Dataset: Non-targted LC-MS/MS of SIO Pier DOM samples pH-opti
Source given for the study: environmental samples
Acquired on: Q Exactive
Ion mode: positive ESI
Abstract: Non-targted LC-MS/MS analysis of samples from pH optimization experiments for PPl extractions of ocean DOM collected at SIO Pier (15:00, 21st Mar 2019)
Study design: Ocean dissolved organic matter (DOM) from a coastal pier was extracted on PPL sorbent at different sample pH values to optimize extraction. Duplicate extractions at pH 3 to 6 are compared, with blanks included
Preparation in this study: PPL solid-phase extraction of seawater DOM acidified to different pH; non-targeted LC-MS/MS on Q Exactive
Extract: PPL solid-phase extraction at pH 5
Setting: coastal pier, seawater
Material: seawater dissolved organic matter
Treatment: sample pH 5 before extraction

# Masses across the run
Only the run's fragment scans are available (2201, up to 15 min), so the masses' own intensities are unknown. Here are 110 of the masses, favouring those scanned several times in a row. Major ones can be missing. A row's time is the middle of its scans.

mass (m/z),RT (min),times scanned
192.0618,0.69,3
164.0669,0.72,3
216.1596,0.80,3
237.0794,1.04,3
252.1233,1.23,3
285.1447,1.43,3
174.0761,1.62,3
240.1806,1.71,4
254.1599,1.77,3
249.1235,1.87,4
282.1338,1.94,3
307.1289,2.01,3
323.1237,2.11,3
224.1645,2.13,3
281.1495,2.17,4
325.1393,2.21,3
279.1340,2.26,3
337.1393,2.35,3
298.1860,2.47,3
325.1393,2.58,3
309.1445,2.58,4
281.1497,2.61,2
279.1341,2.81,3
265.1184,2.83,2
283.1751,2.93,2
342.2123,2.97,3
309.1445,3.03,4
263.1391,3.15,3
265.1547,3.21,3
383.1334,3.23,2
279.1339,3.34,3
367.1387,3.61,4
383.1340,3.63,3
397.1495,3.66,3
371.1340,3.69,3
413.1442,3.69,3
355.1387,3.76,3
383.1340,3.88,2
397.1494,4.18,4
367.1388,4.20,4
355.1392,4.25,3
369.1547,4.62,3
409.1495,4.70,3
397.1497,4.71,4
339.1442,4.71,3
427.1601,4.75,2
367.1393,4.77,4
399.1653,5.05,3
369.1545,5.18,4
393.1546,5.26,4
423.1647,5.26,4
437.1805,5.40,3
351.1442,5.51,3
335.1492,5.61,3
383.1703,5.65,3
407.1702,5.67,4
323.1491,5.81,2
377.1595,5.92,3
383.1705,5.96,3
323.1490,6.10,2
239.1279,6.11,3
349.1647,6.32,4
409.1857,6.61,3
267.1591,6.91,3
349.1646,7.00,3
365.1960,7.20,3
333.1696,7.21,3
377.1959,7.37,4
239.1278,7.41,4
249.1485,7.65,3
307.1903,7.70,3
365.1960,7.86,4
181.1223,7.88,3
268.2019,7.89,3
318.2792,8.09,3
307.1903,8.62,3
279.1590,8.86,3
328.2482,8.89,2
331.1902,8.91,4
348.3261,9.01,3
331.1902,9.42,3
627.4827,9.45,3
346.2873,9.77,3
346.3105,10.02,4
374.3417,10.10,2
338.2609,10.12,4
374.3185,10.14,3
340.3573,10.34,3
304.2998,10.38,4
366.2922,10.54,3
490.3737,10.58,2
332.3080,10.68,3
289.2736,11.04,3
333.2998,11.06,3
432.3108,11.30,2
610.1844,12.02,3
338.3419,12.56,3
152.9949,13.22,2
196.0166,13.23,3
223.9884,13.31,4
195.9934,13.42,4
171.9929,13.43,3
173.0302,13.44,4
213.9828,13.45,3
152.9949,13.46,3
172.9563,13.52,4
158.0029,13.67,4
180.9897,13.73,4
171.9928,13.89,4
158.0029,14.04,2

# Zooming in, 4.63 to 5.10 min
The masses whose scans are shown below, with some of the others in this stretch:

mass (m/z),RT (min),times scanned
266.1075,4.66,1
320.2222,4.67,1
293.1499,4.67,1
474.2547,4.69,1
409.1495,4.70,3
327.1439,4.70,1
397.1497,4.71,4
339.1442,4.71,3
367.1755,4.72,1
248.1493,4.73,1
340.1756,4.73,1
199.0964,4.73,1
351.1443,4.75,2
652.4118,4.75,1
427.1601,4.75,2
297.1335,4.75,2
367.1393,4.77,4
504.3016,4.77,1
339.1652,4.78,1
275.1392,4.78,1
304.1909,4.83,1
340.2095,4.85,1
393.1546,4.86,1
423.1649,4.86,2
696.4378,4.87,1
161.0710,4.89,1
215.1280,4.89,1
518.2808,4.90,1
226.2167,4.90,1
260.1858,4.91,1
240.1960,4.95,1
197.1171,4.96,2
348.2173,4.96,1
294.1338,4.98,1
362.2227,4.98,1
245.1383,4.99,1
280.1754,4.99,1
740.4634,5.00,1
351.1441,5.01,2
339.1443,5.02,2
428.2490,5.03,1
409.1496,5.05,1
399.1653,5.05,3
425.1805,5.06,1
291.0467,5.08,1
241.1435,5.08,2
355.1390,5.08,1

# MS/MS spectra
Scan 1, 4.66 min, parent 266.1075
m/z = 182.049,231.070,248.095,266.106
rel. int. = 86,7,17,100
Likely CSc1nc(NCC=C(C)CO)c2[nH]cnc2n1 (C11H15N5OS, [M+H]+). Likely class: Imidazopyrimidines.
Peaks:
- 182.049 = C6H8N5S+ from *Nc1nc(SC)nc2nc[nH]c12
- 231.070 = C11H11N4S+ loss of H2O + NH3
- 266.106 = precursor
Possible structures for C11H15N5OS [M+H]+ (probability):
- CSc1nc(NCC=C(C)CO)c2[nH]cnc2n1, p=0.80
- not listed, p=0.20

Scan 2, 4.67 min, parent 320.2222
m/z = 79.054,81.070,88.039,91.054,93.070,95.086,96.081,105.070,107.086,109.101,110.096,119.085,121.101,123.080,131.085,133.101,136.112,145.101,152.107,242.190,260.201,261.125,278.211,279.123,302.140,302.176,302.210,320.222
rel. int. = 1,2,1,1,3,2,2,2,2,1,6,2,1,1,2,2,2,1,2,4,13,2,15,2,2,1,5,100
Ion formula C19H30NO3+; adduct and structure open.
Peaks:
- 79.054 = C6H7+
- 81.070 = C6H9+
- 88.039 = C3H6NO2+
- 91.054 = C7H7+
- 93.070 = C7H9+
- 95.086 = C7H11+
- 96.081 = C6H10N+
- 105.070 = C8H9+
- 107.086 = C8H11+
- 109.101 = C8H13+
- 110.096 = C7H12N+
- 119.085 = C9H11+
- 121.101 = C9H13+
- 123.080 = C8H11O+
- 131.085 = C10H11+
- 133.101 = C10H13+
- 136.112 = C9H14N+
- 145.101 = C11H13+
- 152.107 = C9H14NO+
- 242.190 = C17H24N+ loss of C2H6O3
- 260.201 = C17H26NO+ loss of C2H4O2
- 278.211 = C17H28NO2+ loss of C2H2O
- 302.210 = C19H28NO2+ loss of H2O
- 320.222 = precursor

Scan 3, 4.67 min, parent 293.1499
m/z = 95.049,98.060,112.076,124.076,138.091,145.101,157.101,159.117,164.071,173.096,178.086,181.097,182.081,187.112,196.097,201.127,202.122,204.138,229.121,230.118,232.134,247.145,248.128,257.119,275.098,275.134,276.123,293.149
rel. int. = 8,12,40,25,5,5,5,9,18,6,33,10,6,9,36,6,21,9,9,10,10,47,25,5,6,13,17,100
Tentative composition C15H21N2O4+. This scan alone may not settle the call.
Peaks:
- 95.049 = C6H7O+
- 98.060 = C5H8NO+
- 112.076 = C6H10NO+
- 124.076 = C7H10NO+
- 138.091 = C8H12NO+
- 145.101 = C11H13+
- 157.101 = C12H13+
- 159.117 = C12H15+
- 164.071 = C9H10NO2+
- 173.096 = C12H13O+
- 178.086 = C10H12NO2+
- 181.097 = C9H13N2O2+
- 182.081 = C9H12NO3+
- 187.112 = C13H15O+
- 196.097 = C10H14NO3+ loss of C5H7NO
- 201.127 = C14H17O+ loss of CH4N2O3
- 202.122 = C13H16NO+ loss of C2H5NO3
- 204.138 = C13H18NO+ loss of C2H3NO3
- 230.118 = C14H16NO2+ loss of CH5NO2
- 232.134 = C14H18NO2+ loss of CH3NO2
- 248.128 = C14H18NO3+ loss of CH3NO
- 276.123 = C15H18NO4+ loss of NH3
- 293.149 = precursor

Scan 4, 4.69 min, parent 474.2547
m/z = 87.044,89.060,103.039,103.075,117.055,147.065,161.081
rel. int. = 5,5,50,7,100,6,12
Likely COC(=O)COCCOCCOCCOCCOCCOCCOCCOCC(=O)O (C19H36O12, [M+NH4]+). Likely class: Carboxylic acids and derivatives.
Peaks:
- 87.044 = C4H7O2+
- 89.060 = C4H9O2+
- 103.039 = C4H7O3+
- 103.075 = C5H11O2+
- 117.055 = C5H9O3+ from *CCOCC(=O)OC
- 147.065 = C6H11O4+
- 161.081 = C7H13O4+ from *CCOCCOCC(=O)OC
Possible structures for C19H36O12 [M+NH4]+ (probability):
- COC(=O)COCCOCCOCCOCCOCCOCCOCCOCC(=O)O, p=0.72
- not listed, p=0.28

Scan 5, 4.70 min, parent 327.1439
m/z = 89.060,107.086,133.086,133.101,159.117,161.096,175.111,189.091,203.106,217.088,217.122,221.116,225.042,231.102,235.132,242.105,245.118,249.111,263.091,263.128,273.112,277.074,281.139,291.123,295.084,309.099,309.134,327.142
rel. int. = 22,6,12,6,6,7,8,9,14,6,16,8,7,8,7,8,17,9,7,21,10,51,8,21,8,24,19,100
Likely formula C16H22O7 ([M+H]+, ion C16H23O7+).
Peaks:
- 89.060 = C4H9O2+
- 107.086 = C8H11+
- 133.086 = C6H13O3+
- 133.101 = C10H13+
- 159.117 = C12H15+
- 161.096 = C11H13O+
- 175.111 = C12H15O+
- 189.091 = C12H13O2+
- 203.106 = C13H15O2+
- 217.122 = C14H17O2+
- 221.116 = C13H17O3+
- 231.102 = C14H15O3+
- 235.132 = C14H19O3+ loss of C2H4O4
- 245.118 = C15H17O3+
- 249.111 = C14H17O4+ loss of C2H6O3
- 263.091 = C14H15O5+
- 263.128 = C15H19O4+ loss of CH2O2 + H2O
- 273.112 = C16H17O4+ loss of 3 H2O
- 281.139 = C15H21O5+ loss of CH2O2
- 291.123 = C16H19O5+ loss of 2 H2O
- 309.134 = C16H21O6+ loss of H2O
- 327.142 = precursor

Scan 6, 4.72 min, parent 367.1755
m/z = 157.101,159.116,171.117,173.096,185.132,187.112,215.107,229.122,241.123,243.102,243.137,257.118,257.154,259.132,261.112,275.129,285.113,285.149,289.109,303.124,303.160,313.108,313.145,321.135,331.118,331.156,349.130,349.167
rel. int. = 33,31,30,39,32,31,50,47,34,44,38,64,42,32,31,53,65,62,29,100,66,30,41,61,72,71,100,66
Likely formula C19H26O7 ([M+H]+, ion C19H27O7+).

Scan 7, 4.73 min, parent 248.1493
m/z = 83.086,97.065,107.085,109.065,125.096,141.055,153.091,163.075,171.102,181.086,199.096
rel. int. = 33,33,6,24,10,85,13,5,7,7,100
Likely formula C11H18O5 ([M+NH4]+, ion C11H22NO5+).
Peaks:
- 83.086 = C6H11+
- 97.065 = C6H9O+
- 107.085 = C8H11+
- 109.065 = C7H9O+
- 125.096 = C8H13O+
- 153.091 = C9H13O2+
- 163.075 = C10H11O2+
- 171.102 = C9H15O3+ loss of C2H7NO2
- 181.086 = C10H13O3+
- 199.096 = C10H15O4+

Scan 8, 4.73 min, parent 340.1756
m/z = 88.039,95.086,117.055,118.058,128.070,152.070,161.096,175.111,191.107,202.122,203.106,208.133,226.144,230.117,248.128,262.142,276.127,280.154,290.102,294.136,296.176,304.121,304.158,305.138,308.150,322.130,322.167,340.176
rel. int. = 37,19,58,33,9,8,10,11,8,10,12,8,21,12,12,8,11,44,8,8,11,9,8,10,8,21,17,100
Ion formula C17H26NO6+; adduct and structure open.
Peaks:
- 88.039 = C3H6NO2+
- 95.086 = C7H11+
- 117.055 = C5H9O3+
- 128.070 = C6H10NO2+
- 152.070 = C8H10NO2+
- 161.096 = C11H13O+
- 175.111 = C12H15O+
- 191.107 = C12H15O2+
- 202.122 = C13H16NO+
- 203.106 = C13H15O2+
- 208.133 = C12H18NO2+
- 226.144 = C12H20NO3+
- 230.117 = C14H16NO2+
- 248.128 = C14H18NO3+ loss of C3H8O3
- 280.154 = C15H22NO4+ loss of C2H4O2
- 305.138 = C17H21O5+ loss of H2O + NH3
- 308.150 = C16H22NO5+ loss of CH4O
- 340.176 = precursor

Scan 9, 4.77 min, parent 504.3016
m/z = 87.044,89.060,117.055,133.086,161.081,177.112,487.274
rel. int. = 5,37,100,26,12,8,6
Likely COC(=O)COCCOCCOCCOCCOCCOCCOCCOCCOCCO (C21H42O12, [M+NH4]+).
Peaks:
- 87.044 = C4H7O2+
- 89.060 = C4H9O2+ from *CCOCCO
- 117.055 = C5H9O3+
- 133.086 = C6H13O3+ from *CCOCCOCCO
- 161.081 = C7H13O4+
- 177.112 = C8H17O4+ from *CCOCCOCCOCCO
- 487.274 = C21H43O12+ loss of NH3
Possible structures for C21H42O12 [M+NH4]+ (probability):
- COC(=O)COCCOCCOCCOCCOCCOCCOCCOCCOCCO, p=0.78
- not listed, p=0.22

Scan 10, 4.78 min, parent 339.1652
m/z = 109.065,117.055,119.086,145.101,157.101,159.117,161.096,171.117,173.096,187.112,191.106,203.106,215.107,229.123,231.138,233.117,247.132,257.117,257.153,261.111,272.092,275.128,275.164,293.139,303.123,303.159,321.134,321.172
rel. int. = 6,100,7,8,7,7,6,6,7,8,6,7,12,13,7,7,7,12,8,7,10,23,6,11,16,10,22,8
By mass alone: 119.086 C9H11+, 117.055 C5H9O3+, 109.065 C7H9O+. Formula: undetermined. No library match.

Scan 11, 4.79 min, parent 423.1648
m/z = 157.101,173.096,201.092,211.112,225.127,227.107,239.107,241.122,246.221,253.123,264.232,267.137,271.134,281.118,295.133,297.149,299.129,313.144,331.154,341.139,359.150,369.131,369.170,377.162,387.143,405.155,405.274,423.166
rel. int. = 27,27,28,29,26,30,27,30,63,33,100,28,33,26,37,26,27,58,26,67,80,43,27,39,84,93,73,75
Likely formula C21H26O9 ([M+H]+, ion C21H27O9+).
Peaks:
- 157.101 = C12H13+
- 173.096 = C12H13O+
- 201.092 = C13H13O2+
- 211.112 = C15H15O+
- 225.127 = C16H17O+
- 227.107 = C15H15O2+
- 239.107 = C16H15O2+
- 241.122 = C16H17O2+
- 253.123 = C17H17O2+
- 267.137 = C18H19O2+
- 281.118 = C18H17O3+
- 295.133 = C19H19O3+
- 297.149 = C19H21O3+
- 299.129 = C18H19O4+
- 331.154 = C19H23O5+ loss of C2H4O4
- 341.139 = C20H21O5+
- 387.143 = C21H23O7+ loss of 2 H2O
- 405.155 = C21H25O8+ loss of H2O
- 423.166 = precursor

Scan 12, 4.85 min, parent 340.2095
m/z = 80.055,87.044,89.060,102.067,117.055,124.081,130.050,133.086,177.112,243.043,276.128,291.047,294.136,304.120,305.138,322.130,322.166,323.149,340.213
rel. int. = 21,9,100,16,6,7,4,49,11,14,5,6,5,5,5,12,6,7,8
By mass alone: 133.086 C6H13O3+, 117.055 C5H9O3+, 89.060 C4H9O2+, 87.044 C4H7O2+. Formula: undetermined. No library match.

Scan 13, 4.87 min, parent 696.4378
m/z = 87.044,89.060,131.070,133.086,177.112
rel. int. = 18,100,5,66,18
Likely HO-PEG15-OH, OCCOCCOCCOCCOCCOCCOCCOCCOCCOCCOCCOCCOCCOCCOCCO (C30H62O16, [M+NH4]+).
Peaks:
- 87.044 = C4H7O2+
- 89.060 = C4H9O2+ from *CCOCCO
- 131.070 = C6H11O3+
- 133.086 = C6H13O3+ from *CCOCCOCCO
- 177.112 = C8H17O4+ from *CCOCCOCCOCCO
Possible structures for C30H62O16 [M+NH4]+ (probability):
- HO-PEG15-OH, OCCOCCOCCOCCOCCOCCOCCOCCOCCOCCOCCOCCOCCOCCOCCO, p=0.89
- not listed, p=0.11

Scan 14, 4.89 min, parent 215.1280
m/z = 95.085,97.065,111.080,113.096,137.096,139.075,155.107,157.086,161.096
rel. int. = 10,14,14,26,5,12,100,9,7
[M+H]+ of C11H18O4; best candidate, uncertain: 8,10-dioxoundecanoic acid, CC(=O)CC(=O)CCCCCCC(=O)O.
Peaks:
- 95.085 = C7H11+
- 97.065 = C6H9O+
- 111.080 = C7H11O+
- 113.096 = C7H13O+
- 137.096 = C9H13O+ loss of C2H6O3
- 139.075 = C8H11O2+ loss of C3H8O2
- 155.107 = C9H15O2+ loss of C2H4O2
- 157.086 = C8H13O3+ loss of C3H6O
- 161.096 = C11H13O+ loss of 3 H2O
Possible structures for C11H18O4 [M+H]+ (probability):
- 8,10-dioxoundecanoic acid, CC(=O)CC(=O)CCCCCCC(=O)O, p=0.60
- 6,8-dioxononyl acetate, CC(=O)CC(=O)CCCCCOC(C)=O, p=0.03
- not listed, p=0.37

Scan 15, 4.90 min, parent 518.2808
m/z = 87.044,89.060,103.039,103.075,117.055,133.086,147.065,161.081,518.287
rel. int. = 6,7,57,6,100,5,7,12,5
[M+NH4]+ of C21H40O13; best candidate, uncertain: COC(=O)COCCOCCOCCOCCOCCOCCOCCOCCOCC(=O)O.
Peaks:
- 87.044 = C4H7O2+
- 89.060 = C4H9O2+
- 103.039 = C4H7O3+
- 103.075 = C5H11O2+
- 117.055 = C5H9O3+
- 133.086 = C6H13O3+
- 147.065 = C6H11O4+
- 161.081 = C7H13O4+
Possible structures for C21H40O13 [M+NH4]+ (probability):
- COC(=O)COCCOCCOCCOCCOCCOCCOCCOCCOCC(=O)O, p=0.67
- not listed, p=0.33

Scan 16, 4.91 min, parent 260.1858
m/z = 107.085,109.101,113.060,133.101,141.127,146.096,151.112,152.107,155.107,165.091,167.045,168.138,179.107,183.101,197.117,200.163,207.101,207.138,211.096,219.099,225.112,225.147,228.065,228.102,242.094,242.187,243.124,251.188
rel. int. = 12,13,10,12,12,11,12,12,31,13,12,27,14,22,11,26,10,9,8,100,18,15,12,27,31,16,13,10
Tentative composition C13H26NO4+. Another ion of the same compound would help confirm this.

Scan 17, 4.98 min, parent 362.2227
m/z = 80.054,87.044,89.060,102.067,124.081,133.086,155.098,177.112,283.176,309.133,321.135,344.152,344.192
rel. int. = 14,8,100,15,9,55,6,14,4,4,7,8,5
By mass alone: 133.086 C6H13O3+, 89.060 C4H9O2+, 87.044 C4H7O2+. Formula: undetermined. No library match.

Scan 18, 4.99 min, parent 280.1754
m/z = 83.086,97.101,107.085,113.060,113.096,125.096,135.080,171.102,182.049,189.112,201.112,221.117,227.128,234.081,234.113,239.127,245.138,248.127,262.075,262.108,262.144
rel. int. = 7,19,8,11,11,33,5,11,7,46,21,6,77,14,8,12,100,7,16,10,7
A weak lead: MG 9:1;O2, C12H22O6, [M+NH4]+.
Peaks:
- 83.086 = C6H11+
- 97.101 = C7H13+
- 107.085 = C8H11+
- 113.060 = C6H9O2+
- 113.096 = C7H13O+
- 125.096 = C8H13O+
- 135.080 = C9H11O+
- 171.102 = C9H15O3+
- 189.112 = C9H17O4+ loss of C3H9NO2
- 201.112 = C10H17O4+
- 227.128 = C12H19O4+ loss of 2 H2O + NH3
- 245.138 = C12H21O5+ loss of H2O + NH3

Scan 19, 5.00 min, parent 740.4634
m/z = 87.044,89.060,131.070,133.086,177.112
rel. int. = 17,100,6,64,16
Likely HO-PEG16-OH, OCCOCCOCCOCCOCCOCCOCCOCCOCCOCCOCCOCCOCCOCCOCCOCCO (C32H66O17, [M+NH4]+). Likely class: Organooxygen compounds.
Peaks:
- 87.044 = C4H7O2+
- 89.060 = C4H9O2+ from *CCOCCO
- 131.070 = C6H11O3+
- 133.086 = C6H13O3+ from *CCOCCOCCO
- 177.112 = C8H17O4+ from *CCOCCOCCOCCO
Possible structures for C32H66O17 [M+NH4]+ (probability):
- HO-PEG16-OH, OCCOCCOCCOCCOCCOCCOCCOCCOCCOCCOCCOCCOCCOCCOCCOCCO, p=0.83
- not listed, p=0.17

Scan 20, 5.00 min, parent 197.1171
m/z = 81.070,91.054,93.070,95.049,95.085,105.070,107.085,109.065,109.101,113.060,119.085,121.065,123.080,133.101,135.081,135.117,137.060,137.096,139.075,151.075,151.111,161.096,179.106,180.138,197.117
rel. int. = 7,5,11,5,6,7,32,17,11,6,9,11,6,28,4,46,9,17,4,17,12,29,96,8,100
[M+H]+, C11H16O3, CC1(C)CC(O)CC2(C)OC(=O)C=C12, Loliolide [level 2].
Peaks:
- 81.070 = C6H9+
- 91.054 = C7H7+
- 93.070 = C7H9+
- 95.049 = C6H7O+
- 95.085 = C7H11+
- 105.070 = C8H9+ loss of C3H8O3
- 107.085 = C8H11+ loss of C3H6O3
- 109.065 = C7H9O+ loss of C4H8O2
- 109.101 = C8H13+ loss of C3H4O3
- 113.060 = C6H9O2+ loss of C5H8O
- 119.085 = C9H11+ loss of C2H6O3
- 121.065 = C8H9O+ loss of C3H8O2
- 123.080 = C8H11O+ loss of C3H6O2
- 133.101 = C10H13+ loss of CH2O2 + H2O
- 135.081 = C9H11O+ loss of C2H6O2
- 135.117 = C10H15+ loss of CH2O3
- 137.060 = C8H9O2+ loss of C3H8O
- 137.096 = C9H13O+ loss of C2H4O2
- 151.075 = C9H11O2+ loss of C2H6O
- 151.111 = C10H15O+ loss of CH2O2
- 161.096 = C11H13O+ loss of 2 H2O
- 179.106 = C11H15O2+ loss of H2O
- 197.117 = precursor

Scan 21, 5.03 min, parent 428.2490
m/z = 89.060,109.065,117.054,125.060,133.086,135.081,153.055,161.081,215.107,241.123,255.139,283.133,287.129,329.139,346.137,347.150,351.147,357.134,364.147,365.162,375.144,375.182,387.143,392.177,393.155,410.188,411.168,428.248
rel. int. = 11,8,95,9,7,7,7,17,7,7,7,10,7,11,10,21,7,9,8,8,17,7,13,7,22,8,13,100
Likely formula C18H34O10 ([M+NH4]+, ion C18H38NO10+). This scan alone may not settle the call.
Peaks:
- 89.060 = C4H9O2+
- 109.065 = C7H9O+
- 117.054 = C5H9O3+
- 125.060 = C7H9O2+
- 133.086 = C6H13O3+
- 135.081 = C9H11O+
- 153.055 = C8H9O3+
- 161.081 = C7H13O4+
- 215.107 = C14H15O2+
- 428.248 = precursor

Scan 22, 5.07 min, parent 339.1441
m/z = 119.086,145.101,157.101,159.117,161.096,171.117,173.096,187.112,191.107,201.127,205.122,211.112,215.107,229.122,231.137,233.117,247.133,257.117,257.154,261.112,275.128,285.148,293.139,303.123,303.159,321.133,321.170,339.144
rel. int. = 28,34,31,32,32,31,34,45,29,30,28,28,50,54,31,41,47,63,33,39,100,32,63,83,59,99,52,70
Likely formula C17H22O7 ([M+H]+, ion C17H23O7+).
Peaks:
- 119.086 = C9H11+
- 145.101 = C11H13+
- 157.101 = C12H13+
- 159.117 = C12H15+
- 161.096 = C11H13O+
- 171.117 = C13H15+
- 173.096 = C12H13O+
- 187.112 = C13H15O+
- 191.107 = C12H15O2+
- 201.127 = C14H17O+
- 205.122 = C13H17O2+
- 211.112 = C15H15O+
- 215.107 = C14H15O2+
- 229.122 = C15H17O2+
- 231.137 = C15H19O2+
- 233.117 = C14H17O3+
- 247.133 = C15H19O3+ loss of C2H4O4
- 257.117 = C16H17O3+
- 261.112 = C15H17O4+ loss of C2H6O3
- 275.128 = C16H19O4+ loss of CH2O2 + H2O
- 293.139 = C16H21O5+ loss of CH2O2
- 303.123 = C17H19O5+ loss of 2 H2O
- 321.133 = C17H21O6+ loss of H2O
- 339.144 = precursor

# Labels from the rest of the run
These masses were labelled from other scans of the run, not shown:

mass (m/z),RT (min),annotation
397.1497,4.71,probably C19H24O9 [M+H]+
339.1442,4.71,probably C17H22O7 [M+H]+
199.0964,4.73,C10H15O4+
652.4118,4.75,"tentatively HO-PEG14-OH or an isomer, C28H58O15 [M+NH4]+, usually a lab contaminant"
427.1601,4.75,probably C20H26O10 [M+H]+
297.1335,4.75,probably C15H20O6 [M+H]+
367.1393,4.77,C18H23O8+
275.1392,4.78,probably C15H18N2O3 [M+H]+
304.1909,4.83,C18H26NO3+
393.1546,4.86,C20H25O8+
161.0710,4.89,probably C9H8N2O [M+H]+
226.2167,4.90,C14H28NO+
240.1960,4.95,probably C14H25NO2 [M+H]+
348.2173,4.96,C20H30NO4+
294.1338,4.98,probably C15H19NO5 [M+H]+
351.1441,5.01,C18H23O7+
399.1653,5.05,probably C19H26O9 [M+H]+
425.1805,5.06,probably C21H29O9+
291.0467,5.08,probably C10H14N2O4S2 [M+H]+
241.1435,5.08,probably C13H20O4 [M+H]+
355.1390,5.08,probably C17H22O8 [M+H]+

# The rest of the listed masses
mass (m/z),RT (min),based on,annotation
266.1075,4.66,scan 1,"likely CSc1nc(NCC=C(C)CO)c2[nH]cnc2n1, C11H15N5OS [M+H]+"
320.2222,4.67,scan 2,C19H30NO3+
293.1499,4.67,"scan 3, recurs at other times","tentatively C15H21N2O4+ (perhaps background, or a peak's tail)"
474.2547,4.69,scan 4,"likely COC(=O)COCCOCCOCCOCCOCCOCCOCCOCC(=O)O, C19H36O12 [M+NH4]+, usually a lab contaminant"
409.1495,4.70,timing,probably [M+H-H2O]+ of the molecule that gives 427.1601 (C20H26O10)
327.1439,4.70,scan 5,probably C16H22O7 [M+H]+
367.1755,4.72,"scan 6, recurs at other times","probably C19H26O7 [M+H]+ (perhaps background, or a peak's tail)"
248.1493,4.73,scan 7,probably C11H18O5 [M+NH4]+
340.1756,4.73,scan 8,C17H26NO6+
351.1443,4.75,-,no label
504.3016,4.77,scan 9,"likely COC(=O)COCCOCCOCCOCCOCCOCCOCCOCCOCCO, C21H42O12 [M+NH4]+, usually a lab contaminant"
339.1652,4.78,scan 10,no label
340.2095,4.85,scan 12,no label
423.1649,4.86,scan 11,probably C21H26O9 [M+H]+
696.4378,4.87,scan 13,"likely HO-PEG15-OH, C30H62O16 [M+NH4]+, usually a lab contaminant"
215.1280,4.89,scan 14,"tentatively 8,10-dioxoundecanoic acid, C11H18O4 [M+H]+"
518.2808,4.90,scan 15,"tentatively COC(=O)COCCOCCOCCOCCOCCOCCOCCOCCOCC(=O)O, C21H40O13 [M+NH4]+, usually a lab contaminant"
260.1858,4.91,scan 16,tentatively C13H26NO4+
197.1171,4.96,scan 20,"putatively Loliolide, C11H16O3 [M+H]+"
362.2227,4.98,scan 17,no label
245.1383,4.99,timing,probably [M+H-H2O]+ of the molecule that gives 280.1754 (tentatively MG 9:1;O2)
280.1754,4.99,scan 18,"tentatively MG 9:1;O2, C12H22O6 [M+NH4]+"
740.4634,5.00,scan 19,"likely HO-PEG16-OH, C32H66O17 [M+NH4]+, usually a lab contaminant"
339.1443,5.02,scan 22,probably C17H22O7 [M+H]+
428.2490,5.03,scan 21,probably C18H34O10 [M+NH4]+
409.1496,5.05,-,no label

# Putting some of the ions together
- At 4.75 min, 2 masses probably come from one molecule, C20H26O10: 427.1601 [M+H]+ and 409.1495 [M+H-H2O]+.
- At 4.99 min, 2 masses probably come from one molecule, tentatively MG 9:1;O2 (C12H22O6): 280.1754 [M+NH4]+ and 245.1383 [M+H-H2O]+.